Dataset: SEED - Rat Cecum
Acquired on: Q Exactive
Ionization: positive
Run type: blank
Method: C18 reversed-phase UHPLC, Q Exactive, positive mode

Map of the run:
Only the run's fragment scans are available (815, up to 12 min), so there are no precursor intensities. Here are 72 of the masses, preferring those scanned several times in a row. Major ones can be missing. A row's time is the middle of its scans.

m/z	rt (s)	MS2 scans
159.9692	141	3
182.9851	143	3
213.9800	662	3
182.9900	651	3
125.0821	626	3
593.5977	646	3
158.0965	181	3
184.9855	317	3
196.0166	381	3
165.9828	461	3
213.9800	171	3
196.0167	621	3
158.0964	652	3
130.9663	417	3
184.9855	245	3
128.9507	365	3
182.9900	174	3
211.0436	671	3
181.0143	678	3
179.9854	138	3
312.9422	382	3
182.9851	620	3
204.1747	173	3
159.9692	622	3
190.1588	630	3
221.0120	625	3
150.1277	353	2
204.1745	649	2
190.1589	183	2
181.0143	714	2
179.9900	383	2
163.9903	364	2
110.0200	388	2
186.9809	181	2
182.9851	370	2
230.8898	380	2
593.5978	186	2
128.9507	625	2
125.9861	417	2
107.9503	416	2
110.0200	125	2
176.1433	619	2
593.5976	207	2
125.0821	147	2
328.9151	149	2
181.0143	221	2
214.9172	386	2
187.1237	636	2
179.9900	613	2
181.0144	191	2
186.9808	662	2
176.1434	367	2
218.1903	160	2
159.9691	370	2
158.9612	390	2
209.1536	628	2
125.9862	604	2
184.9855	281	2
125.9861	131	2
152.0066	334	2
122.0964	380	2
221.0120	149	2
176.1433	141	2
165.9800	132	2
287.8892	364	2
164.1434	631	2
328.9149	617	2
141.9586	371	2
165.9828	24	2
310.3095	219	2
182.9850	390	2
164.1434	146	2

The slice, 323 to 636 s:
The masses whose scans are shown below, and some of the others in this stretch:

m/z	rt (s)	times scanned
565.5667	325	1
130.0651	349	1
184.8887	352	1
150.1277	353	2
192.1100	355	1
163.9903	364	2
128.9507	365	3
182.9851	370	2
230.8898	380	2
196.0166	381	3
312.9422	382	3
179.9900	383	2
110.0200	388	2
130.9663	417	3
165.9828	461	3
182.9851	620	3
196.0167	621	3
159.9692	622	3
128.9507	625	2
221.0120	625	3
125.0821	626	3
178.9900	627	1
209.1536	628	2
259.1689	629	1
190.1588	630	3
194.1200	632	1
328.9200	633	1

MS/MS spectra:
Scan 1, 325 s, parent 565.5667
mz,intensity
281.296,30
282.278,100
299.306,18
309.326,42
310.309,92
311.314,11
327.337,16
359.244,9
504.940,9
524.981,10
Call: Ion formula probably C36H73N2O2+. The call may need more than this one scan.

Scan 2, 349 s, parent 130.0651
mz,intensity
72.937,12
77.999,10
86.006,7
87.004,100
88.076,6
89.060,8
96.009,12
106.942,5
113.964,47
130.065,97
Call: Formula: undetermined. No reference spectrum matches.

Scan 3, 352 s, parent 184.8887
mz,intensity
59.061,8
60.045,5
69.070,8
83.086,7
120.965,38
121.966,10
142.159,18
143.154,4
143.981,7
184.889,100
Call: Reads as inorganic or metal-containing ion.

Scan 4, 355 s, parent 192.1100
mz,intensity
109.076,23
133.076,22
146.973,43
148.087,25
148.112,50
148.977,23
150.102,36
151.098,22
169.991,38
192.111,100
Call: Formula: undetermined. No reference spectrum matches.

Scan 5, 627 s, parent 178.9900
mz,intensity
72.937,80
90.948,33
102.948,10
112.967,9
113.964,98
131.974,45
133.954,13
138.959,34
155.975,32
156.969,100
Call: Reads as inorganic or metal-containing ion.

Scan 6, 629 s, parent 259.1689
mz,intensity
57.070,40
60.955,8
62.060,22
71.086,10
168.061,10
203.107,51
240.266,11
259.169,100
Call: Ion formula probably C17H23O2+. The call may need more than this one scan.
Peak formulas, by exact mass: 57.070 = C4H9+ | 71.086 = C5H11+ | 203.107 = C13H15O2+ (C4H8 lost) | 259.169 = C17H23O2+ precursor

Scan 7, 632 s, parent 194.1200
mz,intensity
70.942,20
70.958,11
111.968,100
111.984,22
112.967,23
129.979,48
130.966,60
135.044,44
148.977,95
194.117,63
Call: Ion C11H16NO2+, likely [M+H]+ of C11H15NO2; structure open. Much of the strong signal is not assigned to this ion.

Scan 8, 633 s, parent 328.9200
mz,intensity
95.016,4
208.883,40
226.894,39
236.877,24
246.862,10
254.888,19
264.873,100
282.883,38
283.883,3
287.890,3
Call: Reads as inorganic or metal-containing ion.

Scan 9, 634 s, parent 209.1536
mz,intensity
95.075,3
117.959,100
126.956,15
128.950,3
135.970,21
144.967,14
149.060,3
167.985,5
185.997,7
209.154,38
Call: Ion formula probably C13H21O2+. This scan alone may not settle the call. Much of the strong signal is not assigned to this ion.

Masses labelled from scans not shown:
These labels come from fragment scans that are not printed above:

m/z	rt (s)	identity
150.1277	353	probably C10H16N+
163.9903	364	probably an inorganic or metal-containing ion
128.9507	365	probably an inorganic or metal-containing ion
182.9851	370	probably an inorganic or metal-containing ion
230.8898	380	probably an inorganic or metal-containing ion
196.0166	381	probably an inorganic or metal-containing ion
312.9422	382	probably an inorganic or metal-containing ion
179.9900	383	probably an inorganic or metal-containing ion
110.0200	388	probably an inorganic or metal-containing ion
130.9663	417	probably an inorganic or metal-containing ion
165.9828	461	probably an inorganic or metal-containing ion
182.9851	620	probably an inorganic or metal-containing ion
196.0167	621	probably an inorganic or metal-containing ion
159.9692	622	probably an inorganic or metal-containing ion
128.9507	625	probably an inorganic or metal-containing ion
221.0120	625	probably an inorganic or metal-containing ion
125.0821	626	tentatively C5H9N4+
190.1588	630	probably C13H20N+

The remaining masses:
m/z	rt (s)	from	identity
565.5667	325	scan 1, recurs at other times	tentatively C36H73N2O2+ (perhaps background, or a peak's tail)
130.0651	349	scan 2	unknown
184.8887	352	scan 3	probably an inorganic or metal-containing ion
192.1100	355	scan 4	unknown
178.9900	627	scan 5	probably an inorganic or metal-containing ion
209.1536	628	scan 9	tentatively C13H21O2+ (the spectrum may be mixed)
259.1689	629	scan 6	tentatively C17H23O2+
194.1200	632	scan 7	probably C11H15NO2 [M+H]+ (the spectrum may be mixed)
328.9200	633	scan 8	probably an inorganic or metal-containing ion